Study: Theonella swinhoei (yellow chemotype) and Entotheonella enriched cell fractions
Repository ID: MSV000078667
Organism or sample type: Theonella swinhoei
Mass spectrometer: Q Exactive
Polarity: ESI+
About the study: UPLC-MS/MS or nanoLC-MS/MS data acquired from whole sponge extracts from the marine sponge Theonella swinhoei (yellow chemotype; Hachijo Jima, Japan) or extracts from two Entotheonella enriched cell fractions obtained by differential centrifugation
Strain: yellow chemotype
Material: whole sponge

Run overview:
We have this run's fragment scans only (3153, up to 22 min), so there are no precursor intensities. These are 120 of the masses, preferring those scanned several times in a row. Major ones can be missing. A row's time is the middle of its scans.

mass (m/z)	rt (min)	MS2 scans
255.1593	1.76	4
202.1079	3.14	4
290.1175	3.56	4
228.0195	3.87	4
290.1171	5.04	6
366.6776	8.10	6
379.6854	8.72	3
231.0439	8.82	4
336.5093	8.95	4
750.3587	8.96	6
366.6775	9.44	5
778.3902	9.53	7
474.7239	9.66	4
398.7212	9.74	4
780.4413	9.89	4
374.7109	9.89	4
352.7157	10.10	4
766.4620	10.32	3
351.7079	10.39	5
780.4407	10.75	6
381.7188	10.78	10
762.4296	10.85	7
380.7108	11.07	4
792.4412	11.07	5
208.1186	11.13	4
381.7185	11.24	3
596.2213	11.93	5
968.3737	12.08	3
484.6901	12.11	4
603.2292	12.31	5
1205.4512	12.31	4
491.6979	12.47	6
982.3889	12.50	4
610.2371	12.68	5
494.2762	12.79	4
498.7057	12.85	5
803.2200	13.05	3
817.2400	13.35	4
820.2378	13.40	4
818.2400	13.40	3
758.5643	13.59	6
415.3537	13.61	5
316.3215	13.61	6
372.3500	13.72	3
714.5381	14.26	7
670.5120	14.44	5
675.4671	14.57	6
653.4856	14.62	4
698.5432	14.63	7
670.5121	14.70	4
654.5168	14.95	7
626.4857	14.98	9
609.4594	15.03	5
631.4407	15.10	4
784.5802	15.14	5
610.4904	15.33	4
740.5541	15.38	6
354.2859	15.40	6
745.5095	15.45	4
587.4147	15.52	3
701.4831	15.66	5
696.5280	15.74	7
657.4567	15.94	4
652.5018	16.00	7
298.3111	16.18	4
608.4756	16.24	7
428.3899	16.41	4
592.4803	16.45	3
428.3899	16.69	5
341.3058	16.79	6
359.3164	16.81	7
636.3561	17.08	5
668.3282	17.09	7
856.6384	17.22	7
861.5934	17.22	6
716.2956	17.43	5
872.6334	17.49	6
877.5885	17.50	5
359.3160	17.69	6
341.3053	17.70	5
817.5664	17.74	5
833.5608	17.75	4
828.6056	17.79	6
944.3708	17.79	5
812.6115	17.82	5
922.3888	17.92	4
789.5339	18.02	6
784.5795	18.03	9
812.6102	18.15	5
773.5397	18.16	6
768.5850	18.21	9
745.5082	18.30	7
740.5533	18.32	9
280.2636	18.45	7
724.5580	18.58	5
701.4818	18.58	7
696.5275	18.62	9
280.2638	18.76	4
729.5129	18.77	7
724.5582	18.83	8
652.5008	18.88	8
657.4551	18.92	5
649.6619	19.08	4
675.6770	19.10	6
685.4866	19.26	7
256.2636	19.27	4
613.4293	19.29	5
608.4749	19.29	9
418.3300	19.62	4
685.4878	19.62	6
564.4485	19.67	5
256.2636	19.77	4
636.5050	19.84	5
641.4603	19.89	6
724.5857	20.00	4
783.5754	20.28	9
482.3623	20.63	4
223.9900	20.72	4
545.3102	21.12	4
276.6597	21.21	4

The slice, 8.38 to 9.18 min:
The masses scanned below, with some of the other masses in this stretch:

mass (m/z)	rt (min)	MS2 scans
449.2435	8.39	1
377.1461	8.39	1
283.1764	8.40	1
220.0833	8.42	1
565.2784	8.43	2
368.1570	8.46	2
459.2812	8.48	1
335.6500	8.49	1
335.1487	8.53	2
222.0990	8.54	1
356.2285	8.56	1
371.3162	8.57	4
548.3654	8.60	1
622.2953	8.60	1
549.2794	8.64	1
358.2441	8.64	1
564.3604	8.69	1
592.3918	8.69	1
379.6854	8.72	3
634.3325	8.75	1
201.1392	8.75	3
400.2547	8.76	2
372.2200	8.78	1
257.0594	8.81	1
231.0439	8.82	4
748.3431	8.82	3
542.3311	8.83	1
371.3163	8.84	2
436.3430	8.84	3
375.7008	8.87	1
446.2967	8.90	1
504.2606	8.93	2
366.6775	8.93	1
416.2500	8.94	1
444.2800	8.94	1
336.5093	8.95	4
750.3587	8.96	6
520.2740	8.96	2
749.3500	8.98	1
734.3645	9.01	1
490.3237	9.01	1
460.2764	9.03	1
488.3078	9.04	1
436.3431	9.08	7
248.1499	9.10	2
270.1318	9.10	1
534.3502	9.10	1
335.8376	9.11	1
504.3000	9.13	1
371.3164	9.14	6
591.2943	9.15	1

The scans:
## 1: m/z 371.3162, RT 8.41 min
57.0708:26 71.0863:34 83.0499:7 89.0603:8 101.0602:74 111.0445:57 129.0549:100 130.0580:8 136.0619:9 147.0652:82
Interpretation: [M+H]+ of Di(2-ethylhexyl) adipate (C22H42O4); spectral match. CCCCC(CC)COC(=O)CCCCC(=O)OCC(CC)CCCC.
Peak formulas, by exact mass:
57.0708 C4H9+ (piece *CCCC)
71.0863 C5H11+
83.0499 C5H7O+
101.0602 C5H9O2+
111.0445 C6H7O2+
129.0549 C6H9O3+
147.0652 C6H11O4+

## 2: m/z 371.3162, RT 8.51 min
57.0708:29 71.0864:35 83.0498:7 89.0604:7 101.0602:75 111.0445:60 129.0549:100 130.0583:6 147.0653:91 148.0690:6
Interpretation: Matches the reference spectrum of Di(2-ethylhexyl) adipate. Formula C22H42O4, ion [M+H]+, structure CCCCC(CC)COC(=O)CCCCC(=O)OCC(CC)CCCC. Compound class: Lipids and lipid-like molecules > Fatty Acyls.
Peak formulas, by exact mass:
57.0708 C4H9+ (piece *CCCC)
71.0864 C5H11+
83.0498 C5H7O+
101.0602 C5H9O2+
111.0445 C6H7O2+
129.0549 C6H9O3+
147.0653 C6H11O4+

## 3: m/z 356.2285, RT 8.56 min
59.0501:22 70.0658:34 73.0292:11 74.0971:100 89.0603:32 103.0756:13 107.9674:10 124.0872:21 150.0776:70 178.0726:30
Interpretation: By mass alone: 124.0872 C6H10N3+, 103.0756 C5H11O2+, 89.0603 C4H9O2+, 74.0971 C4H12N+, 73.0292 C3H5O2+, 70.0658 C4H8N+. Formula: undetermined. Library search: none.

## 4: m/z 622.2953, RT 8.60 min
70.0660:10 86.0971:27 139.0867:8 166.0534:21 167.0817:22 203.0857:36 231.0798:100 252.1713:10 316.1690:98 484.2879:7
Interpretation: By mass alone: 86.0971 C5H12N+, 70.0660 C4H8N+. Formula: undetermined. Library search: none.

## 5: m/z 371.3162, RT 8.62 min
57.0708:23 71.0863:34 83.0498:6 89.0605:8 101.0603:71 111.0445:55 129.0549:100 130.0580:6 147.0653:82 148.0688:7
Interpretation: Neutral formula C22H42O4 ([M+H]+); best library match Di(2-ethylhexyl) adipate, SMILES CCCCC(CC)COC(=O)CCCCC(=O)OCC(CC)CCCC. Isomers are not excluded.
Peak formulas, by exact mass:
57.0708 C4H9+ (piece *CCCC)
71.0863 C5H11+
83.0498 C5H7O+
101.0603 C5H9O2+
111.0445 C6H7O2+
129.0549 C6H9O3+
147.0653 C6H11O4+

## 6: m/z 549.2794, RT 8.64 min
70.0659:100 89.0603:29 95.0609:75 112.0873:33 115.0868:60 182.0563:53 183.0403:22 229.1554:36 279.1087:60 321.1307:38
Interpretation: By mass alone: 115.0868 C5H11N2O+, 112.0873 C5H10N3+, 95.0609 C5H7N2+, 89.0603 C4H9O2+, 70.0659 C4H8N+. Formula: undetermined. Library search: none.

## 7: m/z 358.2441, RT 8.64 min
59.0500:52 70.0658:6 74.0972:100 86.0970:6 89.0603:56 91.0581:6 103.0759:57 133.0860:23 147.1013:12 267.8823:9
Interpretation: Composition C15H36NO8+; not identified further. Confidence 1.00. Class: Organooxygen compounds.
Peak formulas, by exact mass:
59.0500 C3H7O+
89.0603 C4H9O2+
103.0759 C5H11O2+
133.0860 C6H13O3+
147.1013 C7H15O3+

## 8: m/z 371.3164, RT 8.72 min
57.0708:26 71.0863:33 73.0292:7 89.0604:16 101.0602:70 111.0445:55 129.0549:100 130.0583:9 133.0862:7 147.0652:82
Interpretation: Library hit: Di(2-ethylhexyl) adipate; C22H42O4; [M+H]+; CCCCC(CC)COC(=O)CCCCC(=O)OCC(CC)CCCC. A positional isomer or stereoisomer could give the same spectrum. Class: Lipids and lipid-like molecules > Fatty Acyls.
Peak formulas, by exact mass:
57.0708 C4H9+ (piece *CCCC)
71.0863 C5H11+
101.0602 C5H9O2+
111.0445 C6H7O2+
129.0549 C6H9O3+
147.0652 C6H11O4+

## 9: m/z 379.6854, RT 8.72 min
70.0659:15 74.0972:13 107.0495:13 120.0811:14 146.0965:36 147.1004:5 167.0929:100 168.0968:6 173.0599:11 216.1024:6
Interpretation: By mass alone: 146.0965 C10H12N+, 120.0811 C8H10N+, 107.0495 C7H7O+, 74.0972 C4H12N+, 70.0659 C4H8N+. Formula: undetermined. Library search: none.

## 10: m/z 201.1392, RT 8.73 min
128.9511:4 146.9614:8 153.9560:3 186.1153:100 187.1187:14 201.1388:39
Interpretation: Composition C13H17N2+; not identified further. Confidence 0.99.
Peak formulas, by exact mass:
186.1153 C12H14N2+•
201.1388 precursor

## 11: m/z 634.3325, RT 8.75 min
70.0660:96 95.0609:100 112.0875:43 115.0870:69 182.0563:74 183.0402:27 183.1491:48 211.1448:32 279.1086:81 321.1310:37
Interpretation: By mass alone: 115.0870 C5H11N2O+, 112.0875 C5H10N3+, 95.0609 C5H7N2+, 70.0660 C4H8N+. Formula: undetermined. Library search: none.

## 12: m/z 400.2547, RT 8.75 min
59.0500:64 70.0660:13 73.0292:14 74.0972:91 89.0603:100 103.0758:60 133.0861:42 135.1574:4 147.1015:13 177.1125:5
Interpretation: Best ion formula, uncertain: C17H38NO9+. Confidence 0.71.
Peak formulas, by exact mass:
59.0500 C3H7O+
73.0292 C3H5O2+
89.0603 C4H9O2+
103.0758 C5H11O2+
133.0861 C6H13O3+
147.1015 C7H15O3+
177.1125 C8H17O4+

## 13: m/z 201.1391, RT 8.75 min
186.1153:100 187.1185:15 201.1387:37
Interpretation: Composition C13H17N2+; not identified further. Confidence 0.99.
Peak formulas, by exact mass:
186.1153 C12H14N2+•
201.1387 precursor

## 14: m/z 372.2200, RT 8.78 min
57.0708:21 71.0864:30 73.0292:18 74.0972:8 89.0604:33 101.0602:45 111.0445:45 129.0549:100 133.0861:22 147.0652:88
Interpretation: By mass alone: 133.0861 C6H13O3+, 129.0549 C6H9O3+, 111.0445 C6H7O2+, 101.0602 C5H9O2+, 89.0604 C4H9O2+, 74.0972 C4H12N+, 73.0292 C3H5O2+, 71.0864 C5H11+. Formula candidates: C19H34NO4S+, score 0.25. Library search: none.

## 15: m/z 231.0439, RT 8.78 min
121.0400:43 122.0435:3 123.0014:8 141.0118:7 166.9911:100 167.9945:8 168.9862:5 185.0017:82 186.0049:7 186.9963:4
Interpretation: C8H11N2O4S+; most likely C8H10N2O4S as [M+H]+. No structure assigned. Confidence 0.92.
Peak formulas, by exact mass:
121.0400 C6H5N2O+
123.0014 C5H3N2S+
141.0118 C5H5N2OS+ (C3H6O3 lost)
185.0017 C6H5N2O3S+ (C2H6O lost)

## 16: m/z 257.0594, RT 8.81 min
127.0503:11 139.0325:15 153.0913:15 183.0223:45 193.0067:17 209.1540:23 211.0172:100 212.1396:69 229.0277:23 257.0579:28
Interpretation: C10H13N2O4S+; most likely C10H12N2O4S as [M+H]+. No structure assigned. Confidence 0.82.
Chance of each structure for C10H12N2O4S [M+H]+:
CCOC(=O)C1(c2csc(N)n2)COC(=O)C1 0.11
CCOC(=O)C1=CSC2=NC(=O)CC(O)CN12 (in silico) 0.05
other 0.84
Peak formulas, by exact mass:
127.0503 C5H7N2O2+
139.0325 C6H7N2S+
153.0913 C9H13O2+
183.0223 C7H7N2O2S+ (C3H6O2 lost)
193.0067 C8H5N2O2S+
211.0172 C8H7N2O3S+ (C2H6O lost)
229.0277 C8H9N2O4S+ (C2H4 lost)
257.0579 precursor

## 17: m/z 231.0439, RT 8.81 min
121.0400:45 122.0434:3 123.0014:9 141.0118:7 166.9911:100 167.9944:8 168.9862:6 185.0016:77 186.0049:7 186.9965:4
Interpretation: C8H11N2O4S+; most likely C8H10N2O4S as [M+H]+. No structure assigned. Confidence 0.92.
Peak formulas, by exact mass:
121.0400 C6H5N2O+
123.0014 C5H3N2S+
141.0118 C5H5N2OS+ (C3H6O3 lost)
185.0016 C6H5N2O3S+ (C2H6O lost)

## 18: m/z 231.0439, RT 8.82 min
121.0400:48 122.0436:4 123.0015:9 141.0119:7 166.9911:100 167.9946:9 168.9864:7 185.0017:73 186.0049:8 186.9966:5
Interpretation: C8H11N2O4S+; most likely C8H10N2O4S as [M+H]+. No structure assigned. Confidence 0.92.
Peak formulas, by exact mass:
121.0400 C6H5N2O+
123.0015 C5H3N2S+
141.0119 C5H5N2OS+ (C3H6O3 lost)
185.0017 C6H5N2O3S+ (C2H6O lost)

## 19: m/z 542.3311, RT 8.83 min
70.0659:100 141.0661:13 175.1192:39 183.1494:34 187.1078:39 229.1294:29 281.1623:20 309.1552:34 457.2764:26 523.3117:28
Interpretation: By mass alone: 141.0661 C6H9N2O2+, 70.0659 C4H8N+. Formula: undetermined. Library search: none.

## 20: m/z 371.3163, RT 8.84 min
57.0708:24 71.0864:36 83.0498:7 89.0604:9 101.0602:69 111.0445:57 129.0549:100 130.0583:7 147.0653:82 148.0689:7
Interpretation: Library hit: Di(2-ethylhexyl) adipate; C22H42O4; [M+H]+; CCCCC(CC)COC(=O)CCCCC(=O)OCC(CC)CCCC. Belongs to Lipids and lipid-like molecules / Fatty Acyls.
Peak formulas, by exact mass:
57.0708 C4H9+ (piece *CCCC)
71.0864 C5H11+
83.0498 C5H7O+
101.0602 C5H9O2+
111.0445 C6H7O2+
129.0549 C6H9O3+
147.0653 C6H11O4+

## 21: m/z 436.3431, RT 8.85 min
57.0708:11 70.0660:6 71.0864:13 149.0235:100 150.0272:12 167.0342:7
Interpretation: C26H46NO4+; most likely C26H42O4 as [M+NH4]+. No structure assigned. Confidence 0.95. Class: Benzene and substituted derivatives.
Peak formulas, by exact mass:
57.0708 C4H9+
71.0864 C5H11+
149.0235 C8H5O3+
167.0342 C8H7O4+

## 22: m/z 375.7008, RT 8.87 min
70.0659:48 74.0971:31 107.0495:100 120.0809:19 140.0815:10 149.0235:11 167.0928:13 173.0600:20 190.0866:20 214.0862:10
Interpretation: By mass alone: 120.0809 C8H10N+, 107.0495 C7H7O+, 74.0971 C4H12N+, 70.0659 C4H8N+. Formula: undetermined. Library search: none.

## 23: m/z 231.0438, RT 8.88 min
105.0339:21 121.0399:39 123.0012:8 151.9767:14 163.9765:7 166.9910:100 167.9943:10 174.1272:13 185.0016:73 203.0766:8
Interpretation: C8H11N2O4S+; most likely C8H10N2O4S as [M+H]+. No structure assigned. Confidence 0.88.
Peak formulas, by exact mass:
105.0339 C7H5O+
121.0399 C6H5N2O+
123.0012 C5H3N2S+
185.0016 C6H5N2O3S+ (C2H6O lost)

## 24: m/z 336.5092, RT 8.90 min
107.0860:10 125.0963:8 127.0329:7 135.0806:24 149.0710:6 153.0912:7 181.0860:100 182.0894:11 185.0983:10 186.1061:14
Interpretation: By mass alone: 125.0963 C8H13O+, 107.0860 C8H11+. Formula: undetermined. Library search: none.

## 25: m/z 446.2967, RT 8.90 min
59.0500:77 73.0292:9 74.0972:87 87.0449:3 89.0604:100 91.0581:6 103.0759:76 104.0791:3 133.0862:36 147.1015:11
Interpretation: Composition C19H44NO10+; not identified further. Confidence 0.99. Class: Organooxygen compounds.
Peak formulas, by exact mass:
59.0500 C3H7O+
73.0292 C3H5O2+
89.0604 C4H9O2+
103.0759 C5H11O2+
133.0862 C6H13O3+
147.1015 C7H15O3+

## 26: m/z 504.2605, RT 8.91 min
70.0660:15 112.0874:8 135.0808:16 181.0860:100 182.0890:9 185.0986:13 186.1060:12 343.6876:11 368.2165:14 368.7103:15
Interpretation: By mass alone: 135.0808 C9H11O+, 112.0874 C5H10N3+, 70.0660 C4H8N+. Formula: undetermined. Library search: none.

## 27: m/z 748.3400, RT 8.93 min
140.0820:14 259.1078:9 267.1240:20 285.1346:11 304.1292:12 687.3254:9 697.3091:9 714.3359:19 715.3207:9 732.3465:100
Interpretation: By mass alone: 140.0820 C6H10N3O+. Formula: undetermined. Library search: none.

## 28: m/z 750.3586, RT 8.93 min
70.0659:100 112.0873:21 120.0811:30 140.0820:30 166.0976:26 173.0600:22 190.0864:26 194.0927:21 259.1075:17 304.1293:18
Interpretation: Best ion formula, uncertain: C36H48N9O9+. Confidence 0.81.
Peak formulas, by exact mass:
70.0659 C4H8N+
112.0873 C5H10N3+
120.0811 C8H10N+
140.0820 C6H10N3O+
166.0976 C8H12N3O+
173.0600 C11H9O2+
190.0864 C11H12NO2+
194.0927 C9H12N3O2+
259.1075 C12H13N5O2+•
304.1293 C15H18N3O4+

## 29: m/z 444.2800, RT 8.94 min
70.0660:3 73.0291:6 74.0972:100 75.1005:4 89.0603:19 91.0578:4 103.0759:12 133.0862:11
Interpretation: By mass alone: 133.0862 C6H13O3+, 103.0759 C5H11O2+, 89.0603 C4H9O2+, 74.0972 C4H12N+, 73.0291 C3H5O2+. Formula candidates: C19H42NO10+, score 0.46; C23H42NO5S+, score 0.09. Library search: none.

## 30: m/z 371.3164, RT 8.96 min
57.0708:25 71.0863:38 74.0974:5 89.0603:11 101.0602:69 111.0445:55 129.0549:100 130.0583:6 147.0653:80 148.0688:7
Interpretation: C22H42O4, seen as [M+H]+. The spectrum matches Di(2-ethylhexyl) adipate, CCCCC(CC)COC(=O)CCCCC(=O)OCC(CC)CCCC (MSI level 2). (Fatty Acyls).
Peak formulas, by exact mass:
57.0708 C4H9+ (piece *CCCC)
71.0863 C5H11+
101.0602 C5H9O2+
111.0445 C6H7O2+
129.0549 C6H9O3+
147.0653 C6H11O4+

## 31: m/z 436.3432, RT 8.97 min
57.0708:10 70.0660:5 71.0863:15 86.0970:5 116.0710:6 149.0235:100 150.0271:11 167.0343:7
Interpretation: C26H46NO4+; most likely C26H42O4 as [M+NH4]+. No structure assigned. Confidence 0.94. Class: Benzene and substituted derivatives.
Peak formulas, by exact mass:
57.0708 C4H9+
71.0863 C5H11+
149.0235 C8H5O3+
167.0343 C8H7O4+

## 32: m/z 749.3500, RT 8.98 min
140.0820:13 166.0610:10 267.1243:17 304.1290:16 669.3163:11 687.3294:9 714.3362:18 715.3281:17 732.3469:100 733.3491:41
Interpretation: By mass alone: 166.0610 C7H8N3O2+, 140.0820 C6H10N3O+. Formula: undetermined. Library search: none.

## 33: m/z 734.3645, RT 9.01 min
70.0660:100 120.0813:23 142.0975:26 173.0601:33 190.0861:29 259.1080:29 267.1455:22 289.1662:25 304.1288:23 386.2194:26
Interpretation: By mass alone: 142.0975 C6H12N3O+, 120.0813 C8H10N+, 70.0660 C4H8N+. Formula: undetermined. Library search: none.

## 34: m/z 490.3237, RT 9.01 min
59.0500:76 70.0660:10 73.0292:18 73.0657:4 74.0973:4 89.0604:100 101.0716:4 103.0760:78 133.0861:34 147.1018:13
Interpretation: Likely COCCOCCOCCOCCOCCOCCOCCOCCOCCOCCO (C21H44O11, [M+NH4]+). Confidence 0.72. Class: Organooxygen compounds.
Chance of each structure for C21H44O11 [M+NH4]+:
COCCOCCOCCOCCOCCOCCOCCOCCOCCOCCO 0.72
other 0.28
Peak formulas, by exact mass:
59.0500 C3H7O+
73.0292 C3H5O2+
89.0604 C4H9O2+
103.0760 C5H11O2+ (piece *CCOCCOC)
133.0861 C6H13O3+
147.1018 C7H15O3+ (piece *CCOCCOCCOC)

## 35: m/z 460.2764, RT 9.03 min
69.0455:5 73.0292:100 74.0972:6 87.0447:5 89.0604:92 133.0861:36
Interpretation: C19H42NO11+; most likely C19H38O11 as [M+NH4]+. No structure assigned. Confidence 0.95. Class: Carboxylic acids and derivatives.
Chance of each structure for C19H38O11 [M+NH4]+:
O=COCCOCCOCCOCCOCCOCCOCCOCCOCCO (in silico) 0.21
other 0.79
Peak formulas, by exact mass:
73.0292 C3H5O2+
87.0447 C4H7O2+
89.0604 C4H9O2+
133.0861 C6H13O3+

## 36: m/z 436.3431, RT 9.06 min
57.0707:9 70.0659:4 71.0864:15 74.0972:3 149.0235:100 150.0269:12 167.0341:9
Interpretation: C26H46NO4+; most likely C26H42O4 as [M+NH4]+. No structure assigned. Confidence 0.95. Class: Benzene and substituted derivatives.
Peak formulas, by exact mass:
57.0707 C4H9+
71.0864 C5H11+
149.0235 C8H5O3+
167.0341 C8H7O4+

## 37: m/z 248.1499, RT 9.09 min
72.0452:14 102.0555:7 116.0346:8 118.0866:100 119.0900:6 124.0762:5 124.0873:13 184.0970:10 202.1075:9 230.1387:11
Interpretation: Likely CCOC(=O)CCNC(=O)C(O)C(C)(C)CO (C11H21NO5, [M+H]+). Confidence 0.74. Class: Carboxylic acids and derivatives.
Chance of each structure for C11H21NO5 [M+H]+:
CCOC(=O)CCNC(=O)C(O)C(C)(C)CO 0.74
other 0.26
Peak formulas, by exact mass:
72.0452 C3H6NO+
102.0555 C4H8NO2+
116.0346 C4H6NO3+
118.0866 C5H12NO2+ (piece *NCCC(=O)OCC)
124.0762 C7H10NO+
184.0970 C9H14NO3+
202.1075 C9H16NO4+ (C2H6O lost)
230.1387 C11H20NO4+ (H2O lost)

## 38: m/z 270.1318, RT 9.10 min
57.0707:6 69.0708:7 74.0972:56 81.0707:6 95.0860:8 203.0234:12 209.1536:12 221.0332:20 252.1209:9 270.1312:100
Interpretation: Elutes with scan 37, and the two masses fit one molecule, C11H21NO5, as [M+H]+ there and [M+Na]+ here. Tentatively CCOC(=O)CCNC(=O)C(O)C(C)(C)CO (C11H21NO5, [M+Na]+). Confidence 0.70. Class: Carboxylic acids and derivatives. Another ion of the same compound would help confirm this.
Peak formulas, by exact mass:
57.0707 C4H9+
69.0708 C5H9+
74.0972 C4H12N+
81.0707 C6H9+
95.0860 C7H11+
252.1209 C11H19NNaO4+ (H2O lost)
270.1312 precursor

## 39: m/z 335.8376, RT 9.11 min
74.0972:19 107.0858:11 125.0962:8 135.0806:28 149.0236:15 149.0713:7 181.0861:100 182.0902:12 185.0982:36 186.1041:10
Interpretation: By mass alone: 107.0858 C8H11+, 74.0972 C4H12N+. Formula: undetermined. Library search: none.

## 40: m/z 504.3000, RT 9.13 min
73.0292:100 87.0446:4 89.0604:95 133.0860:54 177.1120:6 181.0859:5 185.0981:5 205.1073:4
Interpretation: C21H46NO12+; most likely C21H42O12 as [M+NH4]+. No structure assigned. Confidence 0.93. Class: Carboxylic acids and derivatives.
Peak formulas, by exact mass:
73.0292 C3H5O2+
87.0446 C4H7O2+
89.0604 C4H9O2+
133.0860 C6H13O3+
177.1120 C8H17O4+
181.0859 C10H13O3+
205.1073 C9H17O5+

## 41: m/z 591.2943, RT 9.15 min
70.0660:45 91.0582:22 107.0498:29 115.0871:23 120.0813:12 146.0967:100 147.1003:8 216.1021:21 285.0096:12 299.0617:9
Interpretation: By mass alone: 146.0967 C10H12N+, 120.0813 C8H10N+, 115.0871 C5H11N2O+, 107.0498 C7H7O+, 70.0660 C4H8N+. Formula: undetermined. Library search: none.

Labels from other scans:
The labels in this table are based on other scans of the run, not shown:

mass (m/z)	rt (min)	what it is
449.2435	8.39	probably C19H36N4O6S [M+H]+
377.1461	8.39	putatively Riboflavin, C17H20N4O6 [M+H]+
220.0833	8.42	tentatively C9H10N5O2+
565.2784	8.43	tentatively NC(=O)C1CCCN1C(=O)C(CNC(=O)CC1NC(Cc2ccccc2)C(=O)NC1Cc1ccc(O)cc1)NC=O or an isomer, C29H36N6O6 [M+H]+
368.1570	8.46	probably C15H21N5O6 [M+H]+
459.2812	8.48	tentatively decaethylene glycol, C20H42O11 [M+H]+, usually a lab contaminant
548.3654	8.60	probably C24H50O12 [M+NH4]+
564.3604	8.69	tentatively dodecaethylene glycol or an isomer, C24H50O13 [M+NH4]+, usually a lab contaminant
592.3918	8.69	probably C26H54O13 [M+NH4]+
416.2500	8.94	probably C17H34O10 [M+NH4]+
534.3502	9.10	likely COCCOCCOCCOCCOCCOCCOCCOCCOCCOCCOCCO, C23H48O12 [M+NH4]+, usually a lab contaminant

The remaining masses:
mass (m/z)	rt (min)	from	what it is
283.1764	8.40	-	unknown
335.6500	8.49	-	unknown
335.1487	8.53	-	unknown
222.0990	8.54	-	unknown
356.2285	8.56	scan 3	unknown
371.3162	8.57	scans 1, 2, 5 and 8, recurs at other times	putatively Di(2-ethylhexyl) adipate, C22H42O4 [M+H]+, usually a lab contaminant (perhaps background, or a peak's tail)
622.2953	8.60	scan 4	unknown
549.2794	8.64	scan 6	unknown
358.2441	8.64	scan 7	C15H36NO8+
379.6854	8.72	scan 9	unknown
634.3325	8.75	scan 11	unknown
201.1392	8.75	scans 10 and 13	C13H17N2+
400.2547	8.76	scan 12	tentatively C17H38NO9+
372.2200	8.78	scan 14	unknown
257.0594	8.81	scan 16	probably C10H12N2O4S [M+H]+
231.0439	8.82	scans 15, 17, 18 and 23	probably C8H10N2O4S [M+H]+
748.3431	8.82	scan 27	unknown
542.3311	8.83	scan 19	unknown
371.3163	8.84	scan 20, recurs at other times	putatively Di(2-ethylhexyl) adipate, C22H42O4 [M+H]+, usually a lab contaminant (perhaps background, or a peak's tail)
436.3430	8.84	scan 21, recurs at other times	probably C26H42O4 [M+NH4]+ (perhaps background, or a peak's tail)
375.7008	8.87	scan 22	unknown
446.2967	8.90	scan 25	C19H44NO10+
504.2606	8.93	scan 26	unknown
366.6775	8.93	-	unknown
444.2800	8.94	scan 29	unknown
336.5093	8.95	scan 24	unknown
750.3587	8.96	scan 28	tentatively C36H48N9O9+
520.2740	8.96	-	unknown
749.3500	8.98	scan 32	unknown
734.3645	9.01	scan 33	unknown
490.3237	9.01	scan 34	likely COCCOCCOCCOCCOCCOCCOCCOCCOCCOCCO, C21H44O11 [M+NH4]+, usually a lab contaminant
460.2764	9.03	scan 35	probably C19H38O11 [M+NH4]+
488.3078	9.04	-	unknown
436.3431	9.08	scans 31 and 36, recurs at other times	probably C26H42O4 [M+NH4]+ (perhaps background, or a peak's tail)
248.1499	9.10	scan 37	likely CCOC(=O)CCNC(=O)C(O)C(C)(C)CO, C11H21NO5 [M+H]+
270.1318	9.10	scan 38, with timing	probably [M+Na]+ of the molecule that gives 248.1499 (likely CCOC(=O)CCNC(=O)C(O)C(C)(C)CO)
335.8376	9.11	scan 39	unknown
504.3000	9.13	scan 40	probably C21H42O12 [M+NH4]+
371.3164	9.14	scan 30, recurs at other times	putatively Di(2-ethylhexyl) adipate, C22H42O4 [M+H]+, usually a lab contaminant (perhaps background, or a peak's tail)
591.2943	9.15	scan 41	unknown

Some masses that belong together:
- At 9.10 min, 2 masses probably come from one molecule, likely CCOC(=O)CCNC(=O)C(O)C(C)(C)CO (C11H21NO5): 248.1499 [M+H]+ and 270.1318 [M+Na]+.